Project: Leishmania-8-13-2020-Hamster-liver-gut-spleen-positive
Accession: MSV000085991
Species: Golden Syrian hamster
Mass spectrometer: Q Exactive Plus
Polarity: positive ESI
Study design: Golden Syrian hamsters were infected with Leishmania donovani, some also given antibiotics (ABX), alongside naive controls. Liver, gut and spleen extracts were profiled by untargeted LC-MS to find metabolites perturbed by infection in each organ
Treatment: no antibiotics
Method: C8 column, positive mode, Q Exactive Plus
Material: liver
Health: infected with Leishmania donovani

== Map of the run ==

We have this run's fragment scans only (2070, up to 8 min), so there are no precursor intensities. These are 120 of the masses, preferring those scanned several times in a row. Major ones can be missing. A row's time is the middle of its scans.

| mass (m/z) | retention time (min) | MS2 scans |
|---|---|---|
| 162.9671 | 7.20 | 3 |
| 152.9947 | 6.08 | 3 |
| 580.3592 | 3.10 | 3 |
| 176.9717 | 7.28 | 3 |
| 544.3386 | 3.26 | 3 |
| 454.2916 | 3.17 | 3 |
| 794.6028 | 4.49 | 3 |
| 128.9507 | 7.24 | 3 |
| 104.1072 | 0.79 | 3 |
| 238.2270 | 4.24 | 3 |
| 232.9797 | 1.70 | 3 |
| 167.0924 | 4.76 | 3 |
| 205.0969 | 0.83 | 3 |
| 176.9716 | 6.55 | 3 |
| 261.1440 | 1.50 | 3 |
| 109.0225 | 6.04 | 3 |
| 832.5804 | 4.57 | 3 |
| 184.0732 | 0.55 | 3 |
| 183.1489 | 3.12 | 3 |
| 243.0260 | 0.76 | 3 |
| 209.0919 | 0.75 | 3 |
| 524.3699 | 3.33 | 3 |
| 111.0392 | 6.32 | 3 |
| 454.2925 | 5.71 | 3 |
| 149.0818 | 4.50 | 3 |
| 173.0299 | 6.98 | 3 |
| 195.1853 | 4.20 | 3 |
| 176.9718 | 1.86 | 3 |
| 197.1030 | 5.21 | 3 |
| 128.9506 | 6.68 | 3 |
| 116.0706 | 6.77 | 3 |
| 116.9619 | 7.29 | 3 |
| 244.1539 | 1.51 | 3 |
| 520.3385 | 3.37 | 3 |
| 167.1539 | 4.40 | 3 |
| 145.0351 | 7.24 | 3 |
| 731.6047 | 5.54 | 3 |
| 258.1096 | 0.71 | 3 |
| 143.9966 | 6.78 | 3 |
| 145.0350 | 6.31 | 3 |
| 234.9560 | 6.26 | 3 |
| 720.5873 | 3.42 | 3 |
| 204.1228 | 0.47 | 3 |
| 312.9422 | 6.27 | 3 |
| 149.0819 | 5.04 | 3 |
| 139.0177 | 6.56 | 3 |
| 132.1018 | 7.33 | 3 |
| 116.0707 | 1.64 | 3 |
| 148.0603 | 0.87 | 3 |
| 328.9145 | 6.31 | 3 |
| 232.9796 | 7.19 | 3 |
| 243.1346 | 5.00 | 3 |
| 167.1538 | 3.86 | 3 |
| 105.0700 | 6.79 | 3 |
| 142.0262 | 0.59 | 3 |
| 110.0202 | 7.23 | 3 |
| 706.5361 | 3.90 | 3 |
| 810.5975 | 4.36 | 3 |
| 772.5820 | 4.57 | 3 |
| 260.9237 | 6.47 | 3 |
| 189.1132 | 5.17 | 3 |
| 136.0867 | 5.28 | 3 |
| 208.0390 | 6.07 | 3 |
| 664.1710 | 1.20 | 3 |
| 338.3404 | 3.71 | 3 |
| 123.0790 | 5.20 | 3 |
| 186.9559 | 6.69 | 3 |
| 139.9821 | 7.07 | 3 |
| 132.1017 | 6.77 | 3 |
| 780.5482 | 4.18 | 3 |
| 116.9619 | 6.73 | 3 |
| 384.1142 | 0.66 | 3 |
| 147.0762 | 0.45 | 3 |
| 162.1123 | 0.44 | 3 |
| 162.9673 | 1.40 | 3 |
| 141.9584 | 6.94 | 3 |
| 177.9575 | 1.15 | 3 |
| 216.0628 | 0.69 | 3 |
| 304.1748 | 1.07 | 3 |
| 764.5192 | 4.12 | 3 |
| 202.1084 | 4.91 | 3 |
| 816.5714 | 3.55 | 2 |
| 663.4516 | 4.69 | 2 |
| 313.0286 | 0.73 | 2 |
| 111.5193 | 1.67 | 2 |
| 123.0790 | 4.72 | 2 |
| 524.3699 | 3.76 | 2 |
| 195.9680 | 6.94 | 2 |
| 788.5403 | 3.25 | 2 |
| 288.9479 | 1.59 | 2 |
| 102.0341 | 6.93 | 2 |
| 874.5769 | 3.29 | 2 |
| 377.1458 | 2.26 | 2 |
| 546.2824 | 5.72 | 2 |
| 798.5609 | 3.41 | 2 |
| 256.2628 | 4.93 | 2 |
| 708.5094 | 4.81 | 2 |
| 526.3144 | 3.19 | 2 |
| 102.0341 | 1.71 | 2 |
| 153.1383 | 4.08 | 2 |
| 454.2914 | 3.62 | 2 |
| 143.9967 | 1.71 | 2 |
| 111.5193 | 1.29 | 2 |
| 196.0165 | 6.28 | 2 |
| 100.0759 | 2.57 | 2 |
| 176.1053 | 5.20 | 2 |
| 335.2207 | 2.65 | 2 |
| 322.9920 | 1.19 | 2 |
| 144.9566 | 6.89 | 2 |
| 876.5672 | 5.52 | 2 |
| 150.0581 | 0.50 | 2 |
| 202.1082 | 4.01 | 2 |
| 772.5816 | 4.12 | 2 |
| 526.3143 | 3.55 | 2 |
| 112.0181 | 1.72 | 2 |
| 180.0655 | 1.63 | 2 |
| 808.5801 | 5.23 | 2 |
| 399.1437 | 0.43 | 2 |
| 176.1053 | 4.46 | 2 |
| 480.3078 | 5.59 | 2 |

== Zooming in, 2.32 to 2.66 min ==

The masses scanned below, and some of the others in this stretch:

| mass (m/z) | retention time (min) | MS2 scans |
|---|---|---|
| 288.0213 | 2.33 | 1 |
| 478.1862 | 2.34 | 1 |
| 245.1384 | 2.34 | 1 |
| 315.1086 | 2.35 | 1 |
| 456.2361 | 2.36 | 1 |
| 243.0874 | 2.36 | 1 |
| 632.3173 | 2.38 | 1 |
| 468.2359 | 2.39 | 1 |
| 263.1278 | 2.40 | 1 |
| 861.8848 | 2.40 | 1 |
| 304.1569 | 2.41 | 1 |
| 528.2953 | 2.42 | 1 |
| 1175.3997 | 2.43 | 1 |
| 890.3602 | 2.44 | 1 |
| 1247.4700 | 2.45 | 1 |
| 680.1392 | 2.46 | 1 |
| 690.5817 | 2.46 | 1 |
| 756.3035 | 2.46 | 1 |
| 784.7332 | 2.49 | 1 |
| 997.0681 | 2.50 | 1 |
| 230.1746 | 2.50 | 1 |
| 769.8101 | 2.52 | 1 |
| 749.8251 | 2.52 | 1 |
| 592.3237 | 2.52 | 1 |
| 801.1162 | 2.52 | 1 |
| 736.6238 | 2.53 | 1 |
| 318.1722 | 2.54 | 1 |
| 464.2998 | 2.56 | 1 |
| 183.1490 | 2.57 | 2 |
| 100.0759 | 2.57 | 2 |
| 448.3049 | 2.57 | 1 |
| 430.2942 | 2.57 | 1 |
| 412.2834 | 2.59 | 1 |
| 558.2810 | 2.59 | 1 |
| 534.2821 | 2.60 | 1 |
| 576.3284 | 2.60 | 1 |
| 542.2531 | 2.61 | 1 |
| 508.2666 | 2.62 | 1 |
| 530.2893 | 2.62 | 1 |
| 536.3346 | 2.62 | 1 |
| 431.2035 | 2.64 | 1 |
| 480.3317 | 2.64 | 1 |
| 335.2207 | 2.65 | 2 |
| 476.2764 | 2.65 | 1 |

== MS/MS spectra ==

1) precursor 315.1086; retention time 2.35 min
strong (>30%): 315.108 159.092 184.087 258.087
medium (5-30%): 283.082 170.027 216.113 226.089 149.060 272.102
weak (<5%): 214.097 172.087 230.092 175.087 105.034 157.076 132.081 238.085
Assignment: Likely formula C15H14N4O4 ([M+H]+, ion C15H15N4O4+). Estimated probability 0.94. Class: Pteridines and derivatives.
Peak formulas, by exact mass: 149.060: C9H9O2+; 159.092: C10H11N2+; 172.087: C10H10N3+; 175.087: C10H11N2O+; 184.087: C11H10N3+; 214.097: C12H12N3O+; 216.113: C12H14N3O+; 230.092: C12H12N3O2+; 258.087: C13H12N3O3+; 272.102: C14H14N3O3+; 283.082: C14H11N4O3+; 315.108: C15H15N4O4+ precursor

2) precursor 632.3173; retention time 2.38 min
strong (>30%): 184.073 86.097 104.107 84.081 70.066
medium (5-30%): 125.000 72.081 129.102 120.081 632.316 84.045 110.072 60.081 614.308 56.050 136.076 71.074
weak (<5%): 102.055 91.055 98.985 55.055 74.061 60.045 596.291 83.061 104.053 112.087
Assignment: Losses from the precursor: H2O to 614.308. Low-mass fragments fit 120.081 C8H10N+, 110.072 C5H8N3+, 104.107 C5H14NO+, 86.097 C5H12N+, 84.081 C5H10N+, 84.045 C4H6NO+, 72.081 C4H10N+, 70.066 C4H8N+, 60.081 C3H10N+, 56.050 C3H6N+. Often a marker: 120.081 (phenylalanine immonium), 104.107 (choline), 84.081 (lysine or pipecolate immonium); isomers are possible.

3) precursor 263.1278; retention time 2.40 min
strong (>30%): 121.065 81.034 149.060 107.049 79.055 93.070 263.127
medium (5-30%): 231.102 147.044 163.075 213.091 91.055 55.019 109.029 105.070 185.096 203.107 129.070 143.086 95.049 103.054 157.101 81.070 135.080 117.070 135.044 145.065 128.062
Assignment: The ion is C15H19O4+. Estimated probability 0.97.
Peak formulas, by exact mass: 55.019: C3H3O+; 79.055: C6H7+; 81.034: C5H5O+; 81.070: C6H9+; 91.055: C7H7+; 93.070: C7H9+; 95.049: C6H7O+; 103.054: C8H7+; 105.070: C8H9+; 107.049: C7H7O+; 109.029: C6H5O2+; 117.070: C9H9+; 121.065: C8H9O+; 129.070: C10H9+; 135.044: C8H7O2+; 135.080: C9H11O+; 143.086: C11H11+; 145.065: C10H9O+; 147.044: C9H7O2+; 149.060: C9H9O2+; 157.101: C12H13+; 163.075: C10H11O2+; 185.096: C13H13O+; 203.107: C13H15O2+; 213.091: C14H13O2+; 231.102: C14H15O3+; 263.127: C15H19O4+ precursor

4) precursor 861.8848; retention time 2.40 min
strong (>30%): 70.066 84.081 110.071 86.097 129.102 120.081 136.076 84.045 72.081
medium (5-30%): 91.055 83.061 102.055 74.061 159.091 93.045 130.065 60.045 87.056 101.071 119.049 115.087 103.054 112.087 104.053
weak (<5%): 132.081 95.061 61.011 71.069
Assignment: Low-mass fragments fit 159.091 C10H11N2+, 130.065 C9H8N+, 120.081 C8H10N+, 115.087 C5H11N2O+, 112.087 C5H10N3+, 110.071 C5H8N3+, 103.054 C8H7+, 102.055 C4H8NO2+, 101.071 C4H9N2O+, 93.045 C5H5N2+, 91.055 C7H7+, 87.056 C3H7N2O+, 86.097 C5H12N+, 84.081 C5H10N+, 84.045 C4H6NO+, 83.061 C4H7N2+, 74.061 C3H8NO+, 72.081 C4H10N+, 70.066 C4H8N+, 60.045 C2H6NO+. Often a marker: 120.081 (phenylalanine immonium), 110.071 (histidine immonium), 86.097 (leucine or isoleucine immonium); isomers are possible.

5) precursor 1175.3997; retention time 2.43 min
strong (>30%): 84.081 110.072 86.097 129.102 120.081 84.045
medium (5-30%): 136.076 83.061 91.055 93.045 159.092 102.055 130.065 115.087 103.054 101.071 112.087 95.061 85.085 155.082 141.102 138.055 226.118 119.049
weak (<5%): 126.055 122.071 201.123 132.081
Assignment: Low-mass fragments fit 159.092 C10H11N2+, 130.065 C9H8N+, 120.081 C8H10N+, 115.087 C5H11N2O+, 112.087 C5H10N3+, 110.072 C5H8N3+, 103.054 C8H7+, 102.055 C4H8NO2+, 101.071 C4H9N2O+, 95.061 C5H7N2+, 93.045 C5H5N2+, 91.055 C7H7+, 86.097 C5H12N+, 84.081 C5H10N+, 84.045 C4H6NO+, 83.061 C4H7N2+. Often a marker: 120.081 (phenylalanine immonium), 110.072 (histidine immonium), 86.097 (leucine or isoleucine immonium); isomers are possible.

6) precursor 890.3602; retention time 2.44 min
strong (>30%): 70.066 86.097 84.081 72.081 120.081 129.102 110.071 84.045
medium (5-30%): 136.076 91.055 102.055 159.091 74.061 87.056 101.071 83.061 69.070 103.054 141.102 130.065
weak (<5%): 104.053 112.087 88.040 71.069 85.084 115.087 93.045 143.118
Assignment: Low-mass fragments fit 159.091 C10H11N2+, 130.065 C9H8N+, 120.081 C8H10N+, 110.071 C5H8N3+, 103.054 C8H7+, 102.055 C4H8NO2+, 101.071 C4H9N2O+, 91.055 C7H7+, 87.056 C3H7N2O+, 86.097 C5H12N+, 84.081 C5H10N+, 84.045 C4H6NO+, 83.061 C4H7N2+, 74.061 C3H8NO+, 72.081 C4H10N+, 70.066 C4H8N+, 69.070 C5H9+. Often a marker: 120.081 (phenylalanine immonium), 110.071 (histidine immonium), 86.097 (leucine or isoleucine immonium); isomers are possible.

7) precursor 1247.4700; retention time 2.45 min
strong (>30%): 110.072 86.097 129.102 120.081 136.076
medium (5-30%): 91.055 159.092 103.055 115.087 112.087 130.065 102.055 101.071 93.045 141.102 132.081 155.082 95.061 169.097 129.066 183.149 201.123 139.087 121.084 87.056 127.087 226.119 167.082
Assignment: Low-mass fragments fit 159.092 C10H11N2+, 132.081 C9H10N+, 130.065 C9H8N+, 129.066 C5H9N2O2+, 120.081 C8H10N+, 115.087 C5H11N2O+, 112.087 C5H10N3+, 110.072 C5H8N3+, 103.055 C8H7+, 102.055 C4H8NO2+, 101.071 C4H9N2O+, 95.061 C5H7N2+, 93.045 C5H5N2+, 91.055 C7H7+, 87.056 C3H7N2O+, 86.097 C5H12N+. Often a marker: 159.092 (tryptophan immonium), 120.081 (phenylalanine immonium), 110.072 (histidine immonium); isomers are possible.

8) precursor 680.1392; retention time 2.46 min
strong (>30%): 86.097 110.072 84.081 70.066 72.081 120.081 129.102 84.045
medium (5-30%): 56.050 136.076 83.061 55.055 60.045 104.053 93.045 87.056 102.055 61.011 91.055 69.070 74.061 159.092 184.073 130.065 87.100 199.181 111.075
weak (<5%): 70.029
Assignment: Low-mass fragments fit 159.092 C10H11N2+, 130.065 C9H8N+, 120.081 C8H10N+, 110.072 C5H8N3+, 102.055 C4H8NO2+, 93.045 C5H5N2+, 91.055 C7H7+, 87.056 C3H7N2O+, 86.097 C5H12N+, 84.081 C5H10N+, 84.045 C4H6NO+, 83.061 C4H7N2+, 74.061 C3H8NO+, 72.081 C4H10N+, 70.066 C4H8N+, 69.070 C5H9+, 60.045 C2H6NO+, 56.050 C3H6N+, 55.055 C4H7+. Often a marker: 120.081 (phenylalanine immonium), 110.072 (histidine immonium), 84.081 (lysine or pipecolate immonium); isomers are possible.

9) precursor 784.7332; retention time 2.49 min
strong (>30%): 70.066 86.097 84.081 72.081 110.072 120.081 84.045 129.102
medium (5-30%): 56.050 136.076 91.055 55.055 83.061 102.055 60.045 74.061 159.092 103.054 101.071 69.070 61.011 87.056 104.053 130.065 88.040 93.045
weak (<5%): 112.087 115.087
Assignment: Low-mass fragments fit 159.092 C10H11N2+, 130.065 C9H8N+, 120.081 C8H10N+, 110.072 C5H8N3+, 103.054 C8H7+, 102.055 C4H8NO2+, 101.071 C4H9N2O+, 93.045 C5H5N2+, 91.055 C7H7+, 88.040 C3H6NO2+, 87.056 C3H7N2O+, 86.097 C5H12N+, 84.081 C5H10N+, 84.045 C4H6NO+, 83.061 C4H7N2+, 74.061 C3H8NO+, 72.081 C4H10N+, 70.066 C4H8N+, 69.070 C5H9+, 60.045 C2H6NO+, 56.050 C3H6N+, 55.055 C4H7+. Often a marker: 120.081 (phenylalanine immonium), 110.072 (histidine immonium), 86.097 (leucine or isoleucine immonium); isomers are possible.

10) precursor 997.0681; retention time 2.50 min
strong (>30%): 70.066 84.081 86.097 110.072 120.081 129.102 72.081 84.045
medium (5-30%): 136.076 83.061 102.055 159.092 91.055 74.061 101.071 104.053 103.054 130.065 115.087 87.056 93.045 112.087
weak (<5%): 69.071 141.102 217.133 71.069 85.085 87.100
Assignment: Low-mass fragments fit 159.092 C10H11N2+, 130.065 C9H8N+, 120.081 C8H10N+, 115.087 C5H11N2O+, 112.087 C5H10N3+, 110.072 C5H8N3+, 103.054 C8H7+, 102.055 C4H8NO2+, 101.071 C4H9N2O+, 93.045 C5H5N2+, 91.055 C7H7+, 87.056 C3H7N2O+, 86.097 C5H12N+, 84.081 C5H10N+, 84.045 C4H6NO+, 83.061 C4H7N2+, 74.061 C3H8NO+, 72.081 C4H10N+, 70.066 C4H8N+. Often a marker: 120.081 (phenylalanine immonium), 110.072 (histidine immonium), 86.097 (leucine or isoleucine immonium); isomers are possible.

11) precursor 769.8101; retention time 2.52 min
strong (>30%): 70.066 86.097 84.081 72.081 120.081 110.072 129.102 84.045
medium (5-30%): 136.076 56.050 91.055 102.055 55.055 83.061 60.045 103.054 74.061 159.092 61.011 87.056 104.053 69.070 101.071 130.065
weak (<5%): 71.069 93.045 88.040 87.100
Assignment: Low-mass fragments fit 159.092 C10H11N2+, 130.065 C9H8N+, 120.081 C8H10N+, 110.072 C5H8N3+, 103.054 C8H7+, 102.055 C4H8NO2+, 101.071 C4H9N2O+, 91.055 C7H7+, 87.056 C3H7N2O+, 86.097 C5H12N+, 84.081 C5H10N+, 84.045 C4H6NO+, 83.061 C4H7N2+, 74.061 C3H8NO+, 72.081 C4H10N+, 70.066 C4H8N+, 69.070 C5H9+, 60.045 C2H6NO+, 56.050 C3H6N+, 55.055 C4H7+. Often a marker: 120.081 (phenylalanine immonium), 110.072 (histidine immonium), 86.097 (leucine or isoleucine immonium); isomers are possible.

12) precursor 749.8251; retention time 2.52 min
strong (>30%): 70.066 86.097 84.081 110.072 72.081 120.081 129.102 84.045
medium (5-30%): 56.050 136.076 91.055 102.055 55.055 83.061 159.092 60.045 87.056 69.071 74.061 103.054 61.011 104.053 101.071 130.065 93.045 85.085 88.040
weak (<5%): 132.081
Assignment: Low-mass fragments fit 159.092 C10H11N2+, 130.065 C9H8N+, 120.081 C8H10N+, 110.072 C5H8N3+, 103.054 C8H7+, 102.055 C4H8NO2+, 101.071 C4H9N2O+, 93.045 C5H5N2+, 91.055 C7H7+, 88.040 C3H6NO2+, 87.056 C3H7N2O+, 86.097 C5H12N+, 84.081 C5H10N+, 84.045 C4H6NO+, 83.061 C4H7N2+, 74.061 C3H8NO+, 72.081 C4H10N+, 70.066 C4H8N+, 69.071 C5H9+, 60.045 C2H6NO+, 56.050 C3H6N+, 55.055 C4H7+. Often a marker: 120.081 (phenylalanine immonium), 110.072 (histidine immonium), 86.097 (leucine or isoleucine immonium); isomers are possible.

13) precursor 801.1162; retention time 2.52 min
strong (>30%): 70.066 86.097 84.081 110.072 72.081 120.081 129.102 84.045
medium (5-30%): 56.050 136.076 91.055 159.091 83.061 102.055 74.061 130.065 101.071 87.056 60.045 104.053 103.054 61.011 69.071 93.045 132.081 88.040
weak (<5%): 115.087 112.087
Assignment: Low-mass fragments fit 159.091 C10H11N2+, 132.081 C9H10N+, 130.065 C9H8N+, 120.081 C8H10N+, 110.072 C5H8N3+, 103.054 C8H7+, 102.055 C4H8NO2+, 101.071 C4H9N2O+, 93.045 C5H5N2+, 91.055 C7H7+, 88.040 C3H6NO2+, 87.056 C3H7N2O+, 86.097 C5H12N+, 84.081 C5H10N+, 84.045 C4H6NO+, 83.061 C4H7N2+, 74.061 C3H8NO+, 72.081 C4H10N+, 70.066 C4H8N+, 69.071 C5H9+, 60.045 C2H6NO+, 56.050 C3H6N+. Often a marker: 120.081 (phenylalanine immonium), 110.072 (histidine immonium), 86.097 (leucine or isoleucine immonium); isomers are possible.

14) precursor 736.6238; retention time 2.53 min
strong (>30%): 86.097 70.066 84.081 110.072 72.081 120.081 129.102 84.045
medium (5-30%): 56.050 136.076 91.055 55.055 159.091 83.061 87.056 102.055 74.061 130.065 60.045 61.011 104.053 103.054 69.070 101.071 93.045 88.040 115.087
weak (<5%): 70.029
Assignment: Low-mass fragments fit 159.091 C10H11N2+, 130.065 C9H8N+, 120.081 C8H10N+, 115.087 C5H11N2O+, 110.072 C5H8N3+, 103.054 C8H7+, 102.055 C4H8NO2+, 101.071 C4H9N2O+, 93.045 C5H5N2+, 91.055 C7H7+, 88.040 C3H6NO2+, 87.056 C3H7N2O+, 86.097 C5H12N+, 84.081 C5H10N+, 84.045 C4H6NO+, 83.061 C4H7N2+, 74.061 C3H8NO+, 72.081 C4H10N+, 70.066 C4H8N+, 69.070 C5H9+, 60.045 C2H6NO+, 56.050 C3H6N+, 55.055 C4H7+. Often a marker: 120.081 (phenylalanine immonium), 110.072 (histidine immonium), 84.081 (lysine or pipecolate immonium); isomers are possible.

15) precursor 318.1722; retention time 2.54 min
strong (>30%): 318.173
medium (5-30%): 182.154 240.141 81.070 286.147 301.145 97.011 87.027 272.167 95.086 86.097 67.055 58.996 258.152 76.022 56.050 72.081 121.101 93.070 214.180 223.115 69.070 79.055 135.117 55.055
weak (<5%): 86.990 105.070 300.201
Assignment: Likely formula C15H27NO4S ([M+H]+, ion C15H28NO4S+). Estimated probability 0.87. Class: Carboxylic acids and derivatives.
Peak formulas, by exact mass: 55.055: C4H7+; 56.050: C3H6N+; 58.996: C2H3S+; 67.055: C5H7+; 69.070: C5H9+; 72.081: C4H10N+; 76.022: C2H6NS+; 79.055: C6H7+; 81.070: C6H9+; 86.097: C5H12N+; 86.990: C3H3OS+; 87.027: C4H7S+; 93.070: C7H9+; 95.086: C7H11+; 97.011: C5H5S+; 105.070: C8H9+; 121.101: C9H13+; 135.117: C10H15+; 182.154: C11H20NO+; 214.180: C12H24NO2+; 223.115: C13H19OS+; 240.141: C13H22NOS+; 258.152: C13H24NO2S+; 272.167: C14H26NO2S+; 286.147: C14H24NO3S+; 318.173: C15H28NO4S+ precursor
Chance of each structure for C15H27NO4S [M+H]+: COC(=O)CCCCCCCCCC1NC(C(=O)O)CS1 (in silico): 0.19; O=C(O)CCCCCCCCCCC1NC(C(=O)O)CS1 (in silico): 0.03; none of these: 0.78

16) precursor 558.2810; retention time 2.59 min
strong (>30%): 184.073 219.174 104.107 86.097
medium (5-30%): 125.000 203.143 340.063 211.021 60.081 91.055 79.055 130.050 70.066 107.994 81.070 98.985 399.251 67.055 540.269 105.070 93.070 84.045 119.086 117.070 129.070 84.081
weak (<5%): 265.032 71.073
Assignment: Level 4: C27H44NO9P | [M+H]+.
Peak formulas, by exact mass: 60.081: C3H10N+; 67.055: C5H7+; 70.066: C4H8N+; 79.055: C6H7+; 81.070: C6H9+; 84.045: C4H6NO+; 84.081: C5H10N+; 86.097: C5H12N+; 91.055: C7H7+; 93.070: C7H9+; 98.985: H4O4P+; 104.107: C5H14NO+; 105.070: C8H9+; 107.994: CH2NO5+; 117.070: C9H9+; 119.086: C9H11+; 125.000: C2H6O4P+; 129.070: C10H9+; 130.050: C5H8NO3+; 184.073: C5H15NO4P+; 203.143: C14H19O+; 219.174: C15H23O+; 399.251: C18H40O7P+

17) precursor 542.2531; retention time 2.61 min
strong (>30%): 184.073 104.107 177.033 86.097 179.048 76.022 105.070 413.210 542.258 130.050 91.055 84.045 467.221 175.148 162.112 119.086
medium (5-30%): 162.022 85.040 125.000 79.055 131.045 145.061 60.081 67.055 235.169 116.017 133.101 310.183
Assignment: Low-mass fragments fit 145.061 C5H9N2O3+, 133.101 C10H13+, 130.050 C5H8NO3+, 119.086 C9H11+, 105.070 C8H9+, 104.107 C5H14NO+, 91.055 C7H7+, 86.097 C5H12N+, 85.040 C3H5N2O+, 84.045 C4H6NO+, 79.055 C6H7+, 67.055 C5H7+, 60.081 C3H10N+. Often a marker: 104.107 (choline), 91.055 (benzyl or tropylium), 84.045 (glutamate or glutamine fragment); isomers are possible.

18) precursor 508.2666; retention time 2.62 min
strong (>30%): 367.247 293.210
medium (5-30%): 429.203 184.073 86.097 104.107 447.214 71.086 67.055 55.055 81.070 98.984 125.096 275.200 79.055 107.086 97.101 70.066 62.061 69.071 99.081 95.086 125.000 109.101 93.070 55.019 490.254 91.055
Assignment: Candidate ion formulas, none certain: C23H43NO9P+, score 0.83; C28H39NNaO6+, score 0.11. The first would be C23H42NO9P as [M+H]+. If C23H43NO9P+: assigned product ions: 447.214 C21H36O8P+, 429.203 C21H34O7P+, 367.247 C21H35O5+, 293.210 C18H29O3+, 275.200 C18H27O2+, 184.073 C5H15NO4P+, 125.096 C8H13O+, 125.000 C2H6O4P+, 109.101 C8H13+, 107.086 C8H11+, 104.107 C5H14NO+, 99.081 C6H11O+, 98.984 H4O4P+, 97.101 C7H13+, 95.086 C7H11+, 93.070 C7H9+, 91.055 C7H7+, 86.097 C5H12N+, 81.070 C6H9+, 79.055 C6H7+, 71.086 C5H11+, 70.066 C4H8N+, 69.071 C5H9+, 67.055 C5H7+, 62.061 C2H8NO+, 55.055 C4H7+, 55.019 C3H3O+.

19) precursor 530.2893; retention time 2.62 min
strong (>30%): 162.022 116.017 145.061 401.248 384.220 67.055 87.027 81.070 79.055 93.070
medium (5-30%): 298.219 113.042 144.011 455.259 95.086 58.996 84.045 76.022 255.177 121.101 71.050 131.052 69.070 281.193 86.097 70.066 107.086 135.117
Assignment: Losses from the precursor: C2H5NO2 to 455.259, C5H7NO3 to 401.248. Low-mass fragments fit 145.061 C5H9N2O3+, 135.117 C10H15+, 121.101 C9H13+, 107.086 C8H11+, 95.086 C7H11+, 93.070 C7H9+, 86.097 C5H12N+, 84.045 C4H6NO+, 81.070 C6H9+, 79.055 C6H7+, 71.050 C4H7O+, 70.066 C4H8N+, 69.070 C5H9+, 67.055 C5H7+. Often a marker: 84.045 (glutamate or glutamine fragment); isomers are possible.

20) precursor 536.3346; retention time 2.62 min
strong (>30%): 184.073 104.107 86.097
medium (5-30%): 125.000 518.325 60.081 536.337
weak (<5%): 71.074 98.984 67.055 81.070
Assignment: Likely formula C26H50NO8P ([M+H]+, ion C26H51NO8P+). Estimated probability 0.98. Class: Glycerophospholipids.
Peak formulas, by exact mass: 60.081: C3H10N+; 86.097: C5H12N+; 104.107: C5H14NO+; 125.000: C2H6O4P+; 184.073: C5H15NO4P+; 518.325: C26H49NO7P+; 536.337: C26H51NO8P+ precursor

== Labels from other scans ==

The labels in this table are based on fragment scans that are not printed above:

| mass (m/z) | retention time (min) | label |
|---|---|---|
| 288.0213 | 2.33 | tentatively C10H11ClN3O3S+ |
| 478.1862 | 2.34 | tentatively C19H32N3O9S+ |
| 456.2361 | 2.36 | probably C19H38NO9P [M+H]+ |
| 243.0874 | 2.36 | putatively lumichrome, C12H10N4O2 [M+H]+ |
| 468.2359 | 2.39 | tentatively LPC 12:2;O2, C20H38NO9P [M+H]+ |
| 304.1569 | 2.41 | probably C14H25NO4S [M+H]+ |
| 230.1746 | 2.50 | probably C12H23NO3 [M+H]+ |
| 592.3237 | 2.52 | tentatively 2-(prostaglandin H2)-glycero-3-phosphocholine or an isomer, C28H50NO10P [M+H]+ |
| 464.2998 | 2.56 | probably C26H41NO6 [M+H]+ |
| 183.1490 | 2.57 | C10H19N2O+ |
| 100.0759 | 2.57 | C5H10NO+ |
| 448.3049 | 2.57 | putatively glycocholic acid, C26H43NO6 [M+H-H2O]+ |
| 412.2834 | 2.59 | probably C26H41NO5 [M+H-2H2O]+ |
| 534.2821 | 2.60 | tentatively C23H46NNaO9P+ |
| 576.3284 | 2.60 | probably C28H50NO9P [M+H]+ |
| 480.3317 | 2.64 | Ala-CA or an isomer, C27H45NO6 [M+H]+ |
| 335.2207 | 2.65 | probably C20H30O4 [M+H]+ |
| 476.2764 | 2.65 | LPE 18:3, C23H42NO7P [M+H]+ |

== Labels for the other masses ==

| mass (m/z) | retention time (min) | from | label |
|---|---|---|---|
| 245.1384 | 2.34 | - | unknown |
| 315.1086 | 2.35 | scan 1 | probably C15H14N4O4 [M+H]+ |
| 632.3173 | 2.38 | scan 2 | unknown |
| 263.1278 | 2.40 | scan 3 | C15H19O4+ |
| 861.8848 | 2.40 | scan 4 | unknown |
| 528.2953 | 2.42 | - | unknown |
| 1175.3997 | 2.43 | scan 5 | unknown |
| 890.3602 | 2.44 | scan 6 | unknown |
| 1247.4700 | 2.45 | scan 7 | unknown |
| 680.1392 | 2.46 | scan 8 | unknown |
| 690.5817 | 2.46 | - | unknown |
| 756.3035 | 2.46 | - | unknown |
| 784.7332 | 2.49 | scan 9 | unknown |
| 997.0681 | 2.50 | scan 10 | unknown |
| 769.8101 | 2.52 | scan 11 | unknown |
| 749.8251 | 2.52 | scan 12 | unknown |
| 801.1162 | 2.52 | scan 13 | unknown |
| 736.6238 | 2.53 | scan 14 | unknown |
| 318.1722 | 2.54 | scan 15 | probably C15H27NO4S [M+H]+ |
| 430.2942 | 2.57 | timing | probably [M+H-2H2O]+ of the molecule that gives 448.3049 (putatively glycocholic acid) |
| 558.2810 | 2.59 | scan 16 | probably C27H44NO9P [M+H]+ |
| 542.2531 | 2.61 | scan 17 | unknown |
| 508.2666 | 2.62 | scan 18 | unknown |
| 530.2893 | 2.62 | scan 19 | unknown |
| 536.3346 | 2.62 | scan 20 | probably C26H50NO8P [M+H]+ |
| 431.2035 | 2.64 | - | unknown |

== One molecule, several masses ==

- At 2.57 min, 2 masses probably come from one molecule, putatively glycocholic acid (C26H43NO6): 448.3049 [M+H-H2O]+ and 430.2942 [M+H-2H2O]+.